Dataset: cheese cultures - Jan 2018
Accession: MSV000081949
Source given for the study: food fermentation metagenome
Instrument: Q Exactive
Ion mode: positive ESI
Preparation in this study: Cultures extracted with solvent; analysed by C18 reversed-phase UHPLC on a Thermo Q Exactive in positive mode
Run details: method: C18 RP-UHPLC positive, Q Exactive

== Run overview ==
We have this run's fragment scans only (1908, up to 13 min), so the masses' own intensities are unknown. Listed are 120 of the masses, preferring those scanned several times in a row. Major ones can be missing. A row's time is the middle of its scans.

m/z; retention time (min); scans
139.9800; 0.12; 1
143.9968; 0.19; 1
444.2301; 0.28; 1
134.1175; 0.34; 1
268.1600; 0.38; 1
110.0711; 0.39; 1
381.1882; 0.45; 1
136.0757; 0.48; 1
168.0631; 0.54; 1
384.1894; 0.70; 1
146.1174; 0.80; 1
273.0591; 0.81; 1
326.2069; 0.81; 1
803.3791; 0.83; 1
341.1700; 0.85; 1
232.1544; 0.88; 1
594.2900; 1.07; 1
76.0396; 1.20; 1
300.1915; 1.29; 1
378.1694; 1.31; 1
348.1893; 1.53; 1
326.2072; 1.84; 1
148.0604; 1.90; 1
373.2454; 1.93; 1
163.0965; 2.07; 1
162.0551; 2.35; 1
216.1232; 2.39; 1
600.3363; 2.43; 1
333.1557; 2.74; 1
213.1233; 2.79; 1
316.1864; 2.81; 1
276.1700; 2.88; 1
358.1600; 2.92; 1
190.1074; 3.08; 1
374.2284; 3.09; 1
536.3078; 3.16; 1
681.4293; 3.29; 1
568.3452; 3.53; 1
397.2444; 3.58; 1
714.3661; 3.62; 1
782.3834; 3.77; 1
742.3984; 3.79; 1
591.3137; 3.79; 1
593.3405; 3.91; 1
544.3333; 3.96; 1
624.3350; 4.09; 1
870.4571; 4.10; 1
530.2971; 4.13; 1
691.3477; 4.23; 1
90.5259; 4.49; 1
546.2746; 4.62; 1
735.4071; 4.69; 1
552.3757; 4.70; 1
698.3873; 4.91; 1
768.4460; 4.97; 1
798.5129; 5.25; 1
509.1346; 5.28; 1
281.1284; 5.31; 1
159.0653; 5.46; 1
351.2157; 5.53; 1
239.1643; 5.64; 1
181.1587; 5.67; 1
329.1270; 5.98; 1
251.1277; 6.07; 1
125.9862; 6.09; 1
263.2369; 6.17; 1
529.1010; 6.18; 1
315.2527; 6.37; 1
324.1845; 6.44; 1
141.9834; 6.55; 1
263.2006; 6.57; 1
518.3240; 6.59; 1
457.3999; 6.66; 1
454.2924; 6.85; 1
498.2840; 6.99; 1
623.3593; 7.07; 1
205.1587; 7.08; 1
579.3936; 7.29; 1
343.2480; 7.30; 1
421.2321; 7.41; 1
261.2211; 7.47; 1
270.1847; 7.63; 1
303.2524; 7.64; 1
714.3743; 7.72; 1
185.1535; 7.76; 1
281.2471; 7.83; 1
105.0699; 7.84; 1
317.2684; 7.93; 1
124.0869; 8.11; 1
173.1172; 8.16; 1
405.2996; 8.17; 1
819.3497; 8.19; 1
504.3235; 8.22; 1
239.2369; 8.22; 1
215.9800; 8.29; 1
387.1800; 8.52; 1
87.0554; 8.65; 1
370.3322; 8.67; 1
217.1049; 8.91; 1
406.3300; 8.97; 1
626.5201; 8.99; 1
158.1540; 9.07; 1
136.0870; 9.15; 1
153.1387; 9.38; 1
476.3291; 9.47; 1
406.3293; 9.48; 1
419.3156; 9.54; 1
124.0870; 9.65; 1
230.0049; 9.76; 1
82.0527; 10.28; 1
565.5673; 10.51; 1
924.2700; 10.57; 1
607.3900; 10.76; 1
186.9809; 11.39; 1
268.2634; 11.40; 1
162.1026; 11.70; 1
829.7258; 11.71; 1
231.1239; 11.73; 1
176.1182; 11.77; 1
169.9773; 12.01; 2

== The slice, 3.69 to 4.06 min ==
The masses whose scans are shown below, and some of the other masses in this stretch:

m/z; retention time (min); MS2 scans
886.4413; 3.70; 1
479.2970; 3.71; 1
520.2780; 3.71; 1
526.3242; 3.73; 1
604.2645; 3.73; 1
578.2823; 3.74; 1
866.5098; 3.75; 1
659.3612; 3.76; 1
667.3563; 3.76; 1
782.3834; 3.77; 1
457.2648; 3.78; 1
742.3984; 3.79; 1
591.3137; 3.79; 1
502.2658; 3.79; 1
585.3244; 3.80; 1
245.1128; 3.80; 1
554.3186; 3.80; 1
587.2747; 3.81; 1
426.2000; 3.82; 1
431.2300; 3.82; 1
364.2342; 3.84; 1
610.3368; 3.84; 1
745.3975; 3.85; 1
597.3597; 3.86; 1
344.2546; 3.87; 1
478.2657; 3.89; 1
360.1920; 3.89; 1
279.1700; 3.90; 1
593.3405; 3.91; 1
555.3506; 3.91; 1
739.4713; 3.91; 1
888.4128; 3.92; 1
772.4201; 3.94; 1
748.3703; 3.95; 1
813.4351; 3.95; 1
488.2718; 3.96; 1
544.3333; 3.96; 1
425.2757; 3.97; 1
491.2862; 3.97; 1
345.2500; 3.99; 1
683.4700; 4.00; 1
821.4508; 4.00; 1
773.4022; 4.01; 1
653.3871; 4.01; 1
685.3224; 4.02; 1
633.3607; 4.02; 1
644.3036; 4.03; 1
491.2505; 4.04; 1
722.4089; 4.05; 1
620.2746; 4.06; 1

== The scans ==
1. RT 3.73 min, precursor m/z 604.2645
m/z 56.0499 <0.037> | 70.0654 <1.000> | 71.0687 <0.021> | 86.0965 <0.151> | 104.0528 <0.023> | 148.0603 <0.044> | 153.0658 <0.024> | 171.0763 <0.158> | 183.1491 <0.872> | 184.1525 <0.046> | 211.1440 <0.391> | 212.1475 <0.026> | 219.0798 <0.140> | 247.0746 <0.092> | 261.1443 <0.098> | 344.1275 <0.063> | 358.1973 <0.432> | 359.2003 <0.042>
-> Fragments with one fitting formula: 171.0763 C7H11N2O3+, 86.0965 C5H12N+, 70.0654 C4H8N+. Possible markers: 86.0965 (leucine or isoleucine immonium), 70.0654 (proline immonium).

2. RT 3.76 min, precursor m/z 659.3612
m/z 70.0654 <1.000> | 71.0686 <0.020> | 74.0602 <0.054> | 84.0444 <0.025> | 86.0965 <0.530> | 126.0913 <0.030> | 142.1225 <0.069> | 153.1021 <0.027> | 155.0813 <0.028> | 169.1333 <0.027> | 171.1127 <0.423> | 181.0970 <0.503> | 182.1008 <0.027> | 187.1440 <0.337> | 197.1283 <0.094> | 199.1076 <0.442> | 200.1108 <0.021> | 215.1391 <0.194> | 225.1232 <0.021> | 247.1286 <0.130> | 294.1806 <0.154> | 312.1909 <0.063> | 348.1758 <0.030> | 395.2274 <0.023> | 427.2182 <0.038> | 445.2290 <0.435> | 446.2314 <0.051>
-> Tentative composition C29H51N6O11+. The call may need more than this one scan.

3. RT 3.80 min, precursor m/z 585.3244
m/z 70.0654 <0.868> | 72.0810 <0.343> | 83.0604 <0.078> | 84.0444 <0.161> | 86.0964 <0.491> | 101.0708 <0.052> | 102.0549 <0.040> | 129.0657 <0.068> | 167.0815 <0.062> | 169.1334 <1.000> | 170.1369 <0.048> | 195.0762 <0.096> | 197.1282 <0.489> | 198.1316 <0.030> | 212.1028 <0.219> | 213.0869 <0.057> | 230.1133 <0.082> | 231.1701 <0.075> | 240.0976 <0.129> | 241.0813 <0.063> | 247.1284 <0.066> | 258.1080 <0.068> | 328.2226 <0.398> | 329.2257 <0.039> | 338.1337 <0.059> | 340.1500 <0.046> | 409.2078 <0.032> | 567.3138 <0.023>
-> [M+H]+ of C26H44N6O9; a weak lead is CC(C)CC(NC(=O)C(NC(=O)C1CCCN1C(=O)C(CCC(=O)O)NC(=O)C(N)CCC(N)=O)C(C)C)C(=O)O or something close to it.
Chance of each structure for C26H44N6O9 [M+H]+: CC(C)CC(NC(=O)C(NC(=O)C1CCCN1C(=O)C(CCC(=O)O)NC(=O)C(N)CCC(N)=O)C(C)C)C(=O)O 10%; something else 90%

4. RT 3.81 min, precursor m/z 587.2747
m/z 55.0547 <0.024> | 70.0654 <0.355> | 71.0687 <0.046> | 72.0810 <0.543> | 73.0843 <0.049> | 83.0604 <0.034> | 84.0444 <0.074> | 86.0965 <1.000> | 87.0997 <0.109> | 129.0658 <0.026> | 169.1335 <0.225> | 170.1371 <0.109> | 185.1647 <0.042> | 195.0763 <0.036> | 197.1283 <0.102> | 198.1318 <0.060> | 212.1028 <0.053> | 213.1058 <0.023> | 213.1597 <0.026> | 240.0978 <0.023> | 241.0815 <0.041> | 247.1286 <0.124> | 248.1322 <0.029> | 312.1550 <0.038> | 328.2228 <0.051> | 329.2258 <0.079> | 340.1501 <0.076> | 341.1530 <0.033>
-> Fragments with one fitting formula: 169.1335 C9H17N2O+, 86.0965 C5H12N+, 84.0444 C4H6NO+, 72.0810 C4H10N+, 70.0654 C4H8N+. Possible markers: 86.0965 (leucine or isoleucine immonium), 70.0654 (proline immonium).

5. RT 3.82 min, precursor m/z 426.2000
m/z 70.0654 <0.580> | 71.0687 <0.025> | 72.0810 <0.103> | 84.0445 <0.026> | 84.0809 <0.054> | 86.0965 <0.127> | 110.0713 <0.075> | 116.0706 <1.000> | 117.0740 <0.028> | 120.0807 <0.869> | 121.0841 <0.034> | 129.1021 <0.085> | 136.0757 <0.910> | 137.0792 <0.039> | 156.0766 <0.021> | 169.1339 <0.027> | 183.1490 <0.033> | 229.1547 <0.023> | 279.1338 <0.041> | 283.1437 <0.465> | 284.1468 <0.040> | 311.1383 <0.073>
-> [M+H]+ of C23H27N3O5; probably Phe-Tyr-Pro, NC(Cc1ccccc1)C(=O)NC(Cc1ccc(O)cc1)C(=O)N1CCCC1C(=O)O or a near isomer.

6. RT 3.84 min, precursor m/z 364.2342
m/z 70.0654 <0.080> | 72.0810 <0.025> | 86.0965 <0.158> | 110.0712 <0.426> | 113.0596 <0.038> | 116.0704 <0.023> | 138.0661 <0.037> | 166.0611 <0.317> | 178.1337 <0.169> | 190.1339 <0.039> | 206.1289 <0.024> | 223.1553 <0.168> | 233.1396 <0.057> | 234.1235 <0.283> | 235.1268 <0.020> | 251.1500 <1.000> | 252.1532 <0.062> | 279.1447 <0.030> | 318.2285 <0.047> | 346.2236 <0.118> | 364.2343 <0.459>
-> Losses from the precursor: H2O to 346.2236. Tentative composition C18H30N5O3+.

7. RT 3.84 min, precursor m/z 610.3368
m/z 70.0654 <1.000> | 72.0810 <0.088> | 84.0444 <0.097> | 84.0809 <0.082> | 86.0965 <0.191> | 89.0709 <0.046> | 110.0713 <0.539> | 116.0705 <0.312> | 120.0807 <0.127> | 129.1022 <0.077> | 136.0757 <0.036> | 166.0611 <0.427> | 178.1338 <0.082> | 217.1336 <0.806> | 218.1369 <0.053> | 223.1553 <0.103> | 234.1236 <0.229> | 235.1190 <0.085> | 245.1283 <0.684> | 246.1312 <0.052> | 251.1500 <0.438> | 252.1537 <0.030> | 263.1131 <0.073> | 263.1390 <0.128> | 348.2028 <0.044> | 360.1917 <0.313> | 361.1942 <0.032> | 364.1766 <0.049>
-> Fragments with one fitting formula: 120.0807 C8H10N+, 116.0705 C5H10NO2+, 110.0713 C5H8N3+, 86.0965 C5H12N+, 70.0654 C4H8N+. Possible markers: 110.0713 (histidine immonium), 86.0965 (leucine or isoleucine immonium), 70.0654 (proline immonium).

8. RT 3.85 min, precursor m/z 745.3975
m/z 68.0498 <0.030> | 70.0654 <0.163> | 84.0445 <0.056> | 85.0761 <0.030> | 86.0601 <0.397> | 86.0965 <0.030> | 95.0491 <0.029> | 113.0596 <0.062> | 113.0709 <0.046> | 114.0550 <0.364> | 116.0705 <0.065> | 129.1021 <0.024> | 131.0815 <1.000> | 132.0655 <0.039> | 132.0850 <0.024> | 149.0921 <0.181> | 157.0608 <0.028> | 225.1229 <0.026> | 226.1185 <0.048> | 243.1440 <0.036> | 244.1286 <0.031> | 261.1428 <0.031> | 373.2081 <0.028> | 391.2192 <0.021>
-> [M+H]+ of C33H56N6O13; a weak lead is CC(=CC(=O)N(O)CCCC(N)C(=O)OCCC(C)=CC(=O)N(O)CCCC(N)C(=O)OCCC(C)=CC(=O)N(O)CCCC(N)C(=O)O)CCO or something close to it.
Chance of each structure for C33H56N6O13 [M+H]+: CC(=CC(=O)N(O)CCCC(N)C(=O)OCCC(C)=CC(=O)N(O)CCCC(N)C(=O)OCCC(C)=CC(=O)N(O)CCCC(N)C(=O)O)CCO 40%; Des(diserylglycyl)ferrirhodin, CC(=CC(=O)N(O)CCCC(N)C(O)=NC(CCCN(O)C(=O)C=C(C)CCO)C(O)=NC(CCCN(O)C(=O)C=C(C)CCO)C(=O)O)CCO 17%; something else 43%

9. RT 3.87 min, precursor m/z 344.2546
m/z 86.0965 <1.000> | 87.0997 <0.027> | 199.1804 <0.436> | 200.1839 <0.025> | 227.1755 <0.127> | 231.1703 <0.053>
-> C17H34N3O4+; most likely C17H33N3O4 as [M+H]+. No structure assigned.
Chance of each structure for C17H33N3O4 [M+H]+: Ile-Ile-Val, CCC(C)C(N)C(=O)NC(C(=O)NC(C(=O)O)C(C)C)C(C)CC 18%; Leu-Ile-Val, CCC(C)C(NC(=O)C(N)CC(C)C)C(=O)NC(C(=O)O)C(C)C 7%; Ile-Leu-Val, CCC(C)C(N)C(=O)NC(CC(C)C)C(=O)NC(C(=O)O)C(C)C 7%; Leu-Leu-Val, CC(C)CC(N)C(=O)NC(CC(C)C)C(=O)NC(C(=O)O)C(C)C 5%; something else 63%

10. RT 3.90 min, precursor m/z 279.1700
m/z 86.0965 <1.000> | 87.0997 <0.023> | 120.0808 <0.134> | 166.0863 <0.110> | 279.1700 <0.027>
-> [M+H]+ of C15H22N2O3; a weak lead is H-Leu-Phe-OH, CC(C)CC(N)C(=O)NC(Cc1ccccc1)C(=O)O or something close to it.

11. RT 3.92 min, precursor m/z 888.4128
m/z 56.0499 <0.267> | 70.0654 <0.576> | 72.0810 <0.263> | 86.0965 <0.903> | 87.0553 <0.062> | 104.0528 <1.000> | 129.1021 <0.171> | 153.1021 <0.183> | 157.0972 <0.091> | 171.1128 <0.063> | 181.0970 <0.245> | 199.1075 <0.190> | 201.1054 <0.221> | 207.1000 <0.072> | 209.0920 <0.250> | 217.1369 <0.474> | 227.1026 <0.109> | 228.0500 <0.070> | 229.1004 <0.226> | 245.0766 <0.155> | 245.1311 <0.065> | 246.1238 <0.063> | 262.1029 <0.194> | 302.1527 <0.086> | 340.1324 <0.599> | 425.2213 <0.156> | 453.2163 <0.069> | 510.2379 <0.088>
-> Fragments with one fitting formula: 153.1021 C8H13N2O+, 86.0965 C5H12N+, 72.0810 C4H10N+, 70.0654 C4H8N+, 56.0499 C3H6N+. Possible markers: 86.0965 (leucine or isoleucine immonium), 70.0654 (proline immonium).

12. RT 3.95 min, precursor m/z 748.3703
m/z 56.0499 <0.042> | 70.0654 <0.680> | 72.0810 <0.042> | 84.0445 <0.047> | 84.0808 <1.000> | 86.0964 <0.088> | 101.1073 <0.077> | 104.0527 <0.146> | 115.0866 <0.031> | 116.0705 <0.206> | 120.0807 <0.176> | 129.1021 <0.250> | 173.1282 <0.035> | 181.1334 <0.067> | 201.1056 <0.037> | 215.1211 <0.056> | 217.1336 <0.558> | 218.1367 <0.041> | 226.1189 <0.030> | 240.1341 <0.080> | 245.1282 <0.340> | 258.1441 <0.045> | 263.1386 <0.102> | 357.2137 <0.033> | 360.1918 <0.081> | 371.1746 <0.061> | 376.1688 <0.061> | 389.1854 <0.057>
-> Fragments with one fitting formula: 129.1021 C6H13N2O+, 120.0807 C8H10N+, 116.0705 C5H10NO2+, 84.0808 C5H10N+, 70.0654 C4H8N+. Possible markers: 120.0807 (phenylalanine immonium), 84.0808 (lysine or pipecolate immonium), 70.0654 (proline immonium).

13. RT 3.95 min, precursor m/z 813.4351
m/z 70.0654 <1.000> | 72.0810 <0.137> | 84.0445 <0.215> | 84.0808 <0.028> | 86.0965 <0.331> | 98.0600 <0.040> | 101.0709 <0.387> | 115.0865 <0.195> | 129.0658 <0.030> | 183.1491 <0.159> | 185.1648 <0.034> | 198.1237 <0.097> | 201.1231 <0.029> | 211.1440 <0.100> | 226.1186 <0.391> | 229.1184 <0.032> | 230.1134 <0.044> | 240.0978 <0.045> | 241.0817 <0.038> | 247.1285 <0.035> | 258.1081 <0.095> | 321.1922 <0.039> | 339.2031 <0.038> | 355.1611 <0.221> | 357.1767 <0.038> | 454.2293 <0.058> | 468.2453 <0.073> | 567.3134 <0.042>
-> Fragments with one fitting formula: 115.0865 C5H11N2O+, 101.0709 C4H9N2O+, 86.0965 C5H12N+, 84.0445 C4H6NO+, 70.0654 C4H8N+. Possible markers: 86.0965 (leucine or isoleucine immonium), 84.0445 (glutamate or glutamine fragment), 70.0654 (proline immonium).

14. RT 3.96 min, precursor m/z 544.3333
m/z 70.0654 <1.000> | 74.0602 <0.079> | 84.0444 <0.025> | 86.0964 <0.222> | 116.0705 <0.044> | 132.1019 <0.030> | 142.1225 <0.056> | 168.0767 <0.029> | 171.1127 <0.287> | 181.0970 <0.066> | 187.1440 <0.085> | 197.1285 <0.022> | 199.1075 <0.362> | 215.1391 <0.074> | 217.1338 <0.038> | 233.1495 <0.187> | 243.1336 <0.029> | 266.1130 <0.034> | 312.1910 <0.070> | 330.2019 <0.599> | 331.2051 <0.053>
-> C25H46N5O8+; most likely C25H45N5O8 as [M+H]+. No structure assigned.

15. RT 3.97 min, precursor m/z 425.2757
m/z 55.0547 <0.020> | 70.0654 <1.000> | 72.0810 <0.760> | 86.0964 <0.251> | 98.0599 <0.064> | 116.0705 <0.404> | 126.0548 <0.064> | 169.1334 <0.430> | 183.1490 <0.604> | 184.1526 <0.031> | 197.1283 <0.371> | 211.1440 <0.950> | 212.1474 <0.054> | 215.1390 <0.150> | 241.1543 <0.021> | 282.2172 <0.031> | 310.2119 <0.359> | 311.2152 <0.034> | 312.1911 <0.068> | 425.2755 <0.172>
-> C21H37N4O5+; most likely C21H36N4O5 as [M+H]+. No structure assigned.
Chance of each structure for C21H36N4O5 [M+H]+: CC(C)CC(N)C(=O)N1CCCC1C(=O)NC(C(=O)N1CCCC1C(=O)O)C(C)C (in silico) 11%; CCC(C)C(N)C(=O)N1CCCC1C(=O)NC(C(=O)N1CCCC1C(=O)O)C(C)C (in silico) 3%; something else 86%

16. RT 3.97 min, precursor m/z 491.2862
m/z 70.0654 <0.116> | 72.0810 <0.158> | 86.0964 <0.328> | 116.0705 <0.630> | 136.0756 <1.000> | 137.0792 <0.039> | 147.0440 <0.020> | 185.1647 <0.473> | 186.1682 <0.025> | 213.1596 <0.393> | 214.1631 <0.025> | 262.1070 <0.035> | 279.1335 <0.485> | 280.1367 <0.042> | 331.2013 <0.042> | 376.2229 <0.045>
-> C25H39N4O6+; most likely C25H38N4O6 as [M+H]+. No structure assigned.
Chance of each structure for C25H38N4O6 [M+H]+: CC(C)CC(N)C(=O)NC(C(=O)NC(Cc1ccc(O)cc1)C(=O)N1CCCC1C(=O)O)C(C)C (in silico) 8%; CCC(C)C(N)C(=O)NC(C(=O)NC(Cc1ccc(O)cc1)C(=O)N1CCCC1C(=O)O)C(C)C (in silico) 3%; something else 89%

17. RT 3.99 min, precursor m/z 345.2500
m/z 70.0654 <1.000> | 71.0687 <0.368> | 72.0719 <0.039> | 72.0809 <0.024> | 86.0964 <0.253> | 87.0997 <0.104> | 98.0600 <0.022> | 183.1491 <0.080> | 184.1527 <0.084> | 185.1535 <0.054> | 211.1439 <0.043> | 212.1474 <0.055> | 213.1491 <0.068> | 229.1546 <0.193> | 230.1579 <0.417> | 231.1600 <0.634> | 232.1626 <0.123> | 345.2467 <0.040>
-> Fragments with one fitting formula: 86.0964 C5H12N+, 70.0654 C4H8N+. Possible markers: 86.0964 (leucine or isoleucine immonium), 70.0654 (proline immonium).

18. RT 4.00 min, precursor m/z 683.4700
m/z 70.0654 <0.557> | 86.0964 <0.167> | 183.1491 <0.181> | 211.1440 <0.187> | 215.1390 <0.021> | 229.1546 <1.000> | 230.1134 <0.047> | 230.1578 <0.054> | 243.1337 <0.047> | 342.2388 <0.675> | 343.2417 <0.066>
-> Composition C34H63N6O8+; not identified further.

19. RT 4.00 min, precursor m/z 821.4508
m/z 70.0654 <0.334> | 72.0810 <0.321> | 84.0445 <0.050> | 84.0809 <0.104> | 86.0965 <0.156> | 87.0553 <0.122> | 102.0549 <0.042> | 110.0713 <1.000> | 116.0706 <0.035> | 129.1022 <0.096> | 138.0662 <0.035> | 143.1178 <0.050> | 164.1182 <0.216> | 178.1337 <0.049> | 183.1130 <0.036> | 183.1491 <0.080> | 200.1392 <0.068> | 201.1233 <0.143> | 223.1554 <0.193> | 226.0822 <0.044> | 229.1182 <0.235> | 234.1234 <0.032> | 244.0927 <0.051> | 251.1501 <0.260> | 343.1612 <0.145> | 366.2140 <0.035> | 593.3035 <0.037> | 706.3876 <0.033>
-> Fragments with one fitting formula: 164.1182 C9H14N3+, 110.0713 C5H8N3+, 86.0965 C5H12N+, 72.0810 C4H10N+, 70.0654 C4H8N+. Possible markers: 110.0713 (histidine immonium), 86.0965 (leucine or isoleucine immonium), 70.0654 (proline immonium).

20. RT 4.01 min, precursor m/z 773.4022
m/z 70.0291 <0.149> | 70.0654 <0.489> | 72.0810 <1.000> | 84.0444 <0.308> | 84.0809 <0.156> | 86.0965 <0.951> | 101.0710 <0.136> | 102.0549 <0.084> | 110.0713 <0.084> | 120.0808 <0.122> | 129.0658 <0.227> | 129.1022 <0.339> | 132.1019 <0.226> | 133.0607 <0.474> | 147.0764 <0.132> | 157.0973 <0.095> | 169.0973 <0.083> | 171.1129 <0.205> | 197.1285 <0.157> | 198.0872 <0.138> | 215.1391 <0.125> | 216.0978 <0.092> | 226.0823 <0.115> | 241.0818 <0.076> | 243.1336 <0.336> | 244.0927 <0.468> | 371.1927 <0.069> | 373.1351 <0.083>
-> Composition C33H57N8O13+; not identified further.

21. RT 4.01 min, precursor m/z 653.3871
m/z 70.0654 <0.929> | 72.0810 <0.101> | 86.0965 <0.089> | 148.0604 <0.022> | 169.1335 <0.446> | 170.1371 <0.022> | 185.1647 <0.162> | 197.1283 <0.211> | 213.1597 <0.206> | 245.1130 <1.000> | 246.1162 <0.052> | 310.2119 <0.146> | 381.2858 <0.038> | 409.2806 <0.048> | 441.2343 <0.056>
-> [M+H]+ of C31H52N6O9; a weak lead is CC(C)CC(NC(=O)C(N)C(C)C)C(=O)N1CCCC1C(=O)NC(C(=O)N1CCCC1C(=O)NC(CCC(=O)O)C(=O)O)C(C)C or something close to it.

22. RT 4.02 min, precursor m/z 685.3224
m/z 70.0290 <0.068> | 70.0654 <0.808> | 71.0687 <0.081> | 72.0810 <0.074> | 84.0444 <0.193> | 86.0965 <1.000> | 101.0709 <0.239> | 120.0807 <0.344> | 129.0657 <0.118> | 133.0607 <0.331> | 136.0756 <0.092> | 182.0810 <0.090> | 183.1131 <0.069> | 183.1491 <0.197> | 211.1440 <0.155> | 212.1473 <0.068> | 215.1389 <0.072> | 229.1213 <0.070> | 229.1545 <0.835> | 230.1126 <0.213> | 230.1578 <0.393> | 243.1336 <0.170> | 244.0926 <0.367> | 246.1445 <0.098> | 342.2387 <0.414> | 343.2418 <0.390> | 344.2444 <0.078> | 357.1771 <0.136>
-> Fragments with one fitting formula: 120.0807 C8H10N+, 101.0709 C4H9N2O+, 86.0965 C5H12N+, 84.0444 C4H6NO+, 70.0654 C4H8N+. Possible markers: 120.0807 (phenylalanine immonium), 86.0965 (leucine or isoleucine immonium), 84.0444 (glutamate or glutamine fragment). Tentative formulas, best first: C30H49N6O10S+ 0.12.

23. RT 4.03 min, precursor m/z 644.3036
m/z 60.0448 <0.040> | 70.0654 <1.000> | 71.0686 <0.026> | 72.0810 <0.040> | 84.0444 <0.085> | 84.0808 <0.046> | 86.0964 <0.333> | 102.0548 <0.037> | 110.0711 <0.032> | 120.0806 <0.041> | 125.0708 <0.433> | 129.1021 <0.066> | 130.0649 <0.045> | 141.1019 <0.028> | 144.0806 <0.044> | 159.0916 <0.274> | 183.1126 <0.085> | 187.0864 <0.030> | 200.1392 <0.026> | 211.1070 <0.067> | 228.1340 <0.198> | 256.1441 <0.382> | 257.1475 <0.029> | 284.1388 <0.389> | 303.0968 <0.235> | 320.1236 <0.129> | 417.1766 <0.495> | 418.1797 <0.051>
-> C30H42N7O9+; most likely C30H41N7O9 as [M+H]+. No structure assigned.
Chance of each structure for C30H41N7O9 [M+H]+: CC(C)C(NC(=O)C(CCC(N)=O)NC(=O)C(CC(=O)O)NC(=O)C(Cc1c[nH]c2ccccc12)NC(=O)C1CCCN1)C(=O)O (in silico) 19%; something else 81%

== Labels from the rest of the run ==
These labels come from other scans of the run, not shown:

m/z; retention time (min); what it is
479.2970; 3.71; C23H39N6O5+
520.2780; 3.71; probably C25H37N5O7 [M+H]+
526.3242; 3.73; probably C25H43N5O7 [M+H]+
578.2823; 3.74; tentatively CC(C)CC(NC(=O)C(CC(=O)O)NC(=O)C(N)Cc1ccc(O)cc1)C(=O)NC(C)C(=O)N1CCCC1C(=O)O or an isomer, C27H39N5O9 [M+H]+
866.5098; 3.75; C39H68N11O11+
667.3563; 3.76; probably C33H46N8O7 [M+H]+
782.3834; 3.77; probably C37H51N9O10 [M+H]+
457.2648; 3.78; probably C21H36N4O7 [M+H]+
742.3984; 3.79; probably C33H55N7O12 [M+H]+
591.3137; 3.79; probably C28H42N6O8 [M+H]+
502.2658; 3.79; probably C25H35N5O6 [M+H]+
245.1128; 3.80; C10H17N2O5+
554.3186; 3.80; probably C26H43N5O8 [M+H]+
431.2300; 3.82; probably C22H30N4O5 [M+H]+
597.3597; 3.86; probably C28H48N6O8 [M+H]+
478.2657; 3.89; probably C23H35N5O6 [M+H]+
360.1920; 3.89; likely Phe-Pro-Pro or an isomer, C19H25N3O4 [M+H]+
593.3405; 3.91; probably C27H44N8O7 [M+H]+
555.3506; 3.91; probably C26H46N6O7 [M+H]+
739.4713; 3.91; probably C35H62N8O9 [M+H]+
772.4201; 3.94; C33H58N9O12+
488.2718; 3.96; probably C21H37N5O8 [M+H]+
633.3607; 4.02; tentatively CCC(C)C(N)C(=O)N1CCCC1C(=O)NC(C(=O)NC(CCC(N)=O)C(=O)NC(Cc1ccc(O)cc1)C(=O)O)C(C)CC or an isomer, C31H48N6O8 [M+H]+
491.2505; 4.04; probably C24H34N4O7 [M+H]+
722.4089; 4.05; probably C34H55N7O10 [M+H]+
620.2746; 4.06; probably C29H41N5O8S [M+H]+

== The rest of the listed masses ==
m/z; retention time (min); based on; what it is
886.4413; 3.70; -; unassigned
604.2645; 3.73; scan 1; unassigned
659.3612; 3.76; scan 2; tentatively C29H51N6O11+
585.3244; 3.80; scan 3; tentatively CC(C)CC(NC(=O)C(NC(=O)C1CCCN1C(=O)C(CCC(=O)O)NC(=O)C(N)CCC(N)=O)C(C)C)C(=O)O or an isomer, C26H44N6O9 [M+H]+
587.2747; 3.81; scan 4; unassigned
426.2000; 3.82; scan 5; likely Phe-Tyr-Pro or an isomer, C23H27N3O5 [M+H]+
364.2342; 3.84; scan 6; tentatively C18H30N5O3+
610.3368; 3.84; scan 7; unassigned
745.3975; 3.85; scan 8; tentatively CC(=CC(=O)N(O)CCCC(N)C(=O)OCCC(C)=CC(=O)N(O)CCCC(N)C(=O)OCCC(C)=CC(=O)N(O)CCCC(N)C(=O)O)CCO or an isomer, C33H56N6O13 [M+H]+
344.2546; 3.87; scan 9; probably C17H33N3O4 [M+H]+
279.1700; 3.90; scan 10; tentatively H-Leu-Phe-OH or an isomer, C15H22N2O3 [M+H]+
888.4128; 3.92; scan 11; unassigned
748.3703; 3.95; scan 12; unassigned
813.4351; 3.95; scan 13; unassigned
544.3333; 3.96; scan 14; probably C25H45N5O8 [M+H]+
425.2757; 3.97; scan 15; probably C21H36N4O5 [M+H]+
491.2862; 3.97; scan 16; probably C25H38N4O6 [M+H]+
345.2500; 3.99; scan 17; unassigned
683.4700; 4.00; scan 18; C34H63N6O8+
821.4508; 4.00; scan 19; unassigned
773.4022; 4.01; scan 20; C33H57N8O13+
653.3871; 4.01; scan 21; tentatively CC(C)CC(NC(=O)C(N)C(C)C)C(=O)N1CCCC1C(=O)NC(C(=O)N1CCCC1C(=O)NC(CCC(=O)O)C(=O)O)C(C)C or an isomer, C31H52N6O9 [M+H]+
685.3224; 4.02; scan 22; unassigned
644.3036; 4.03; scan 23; probably C30H41N7O9 [M+H]+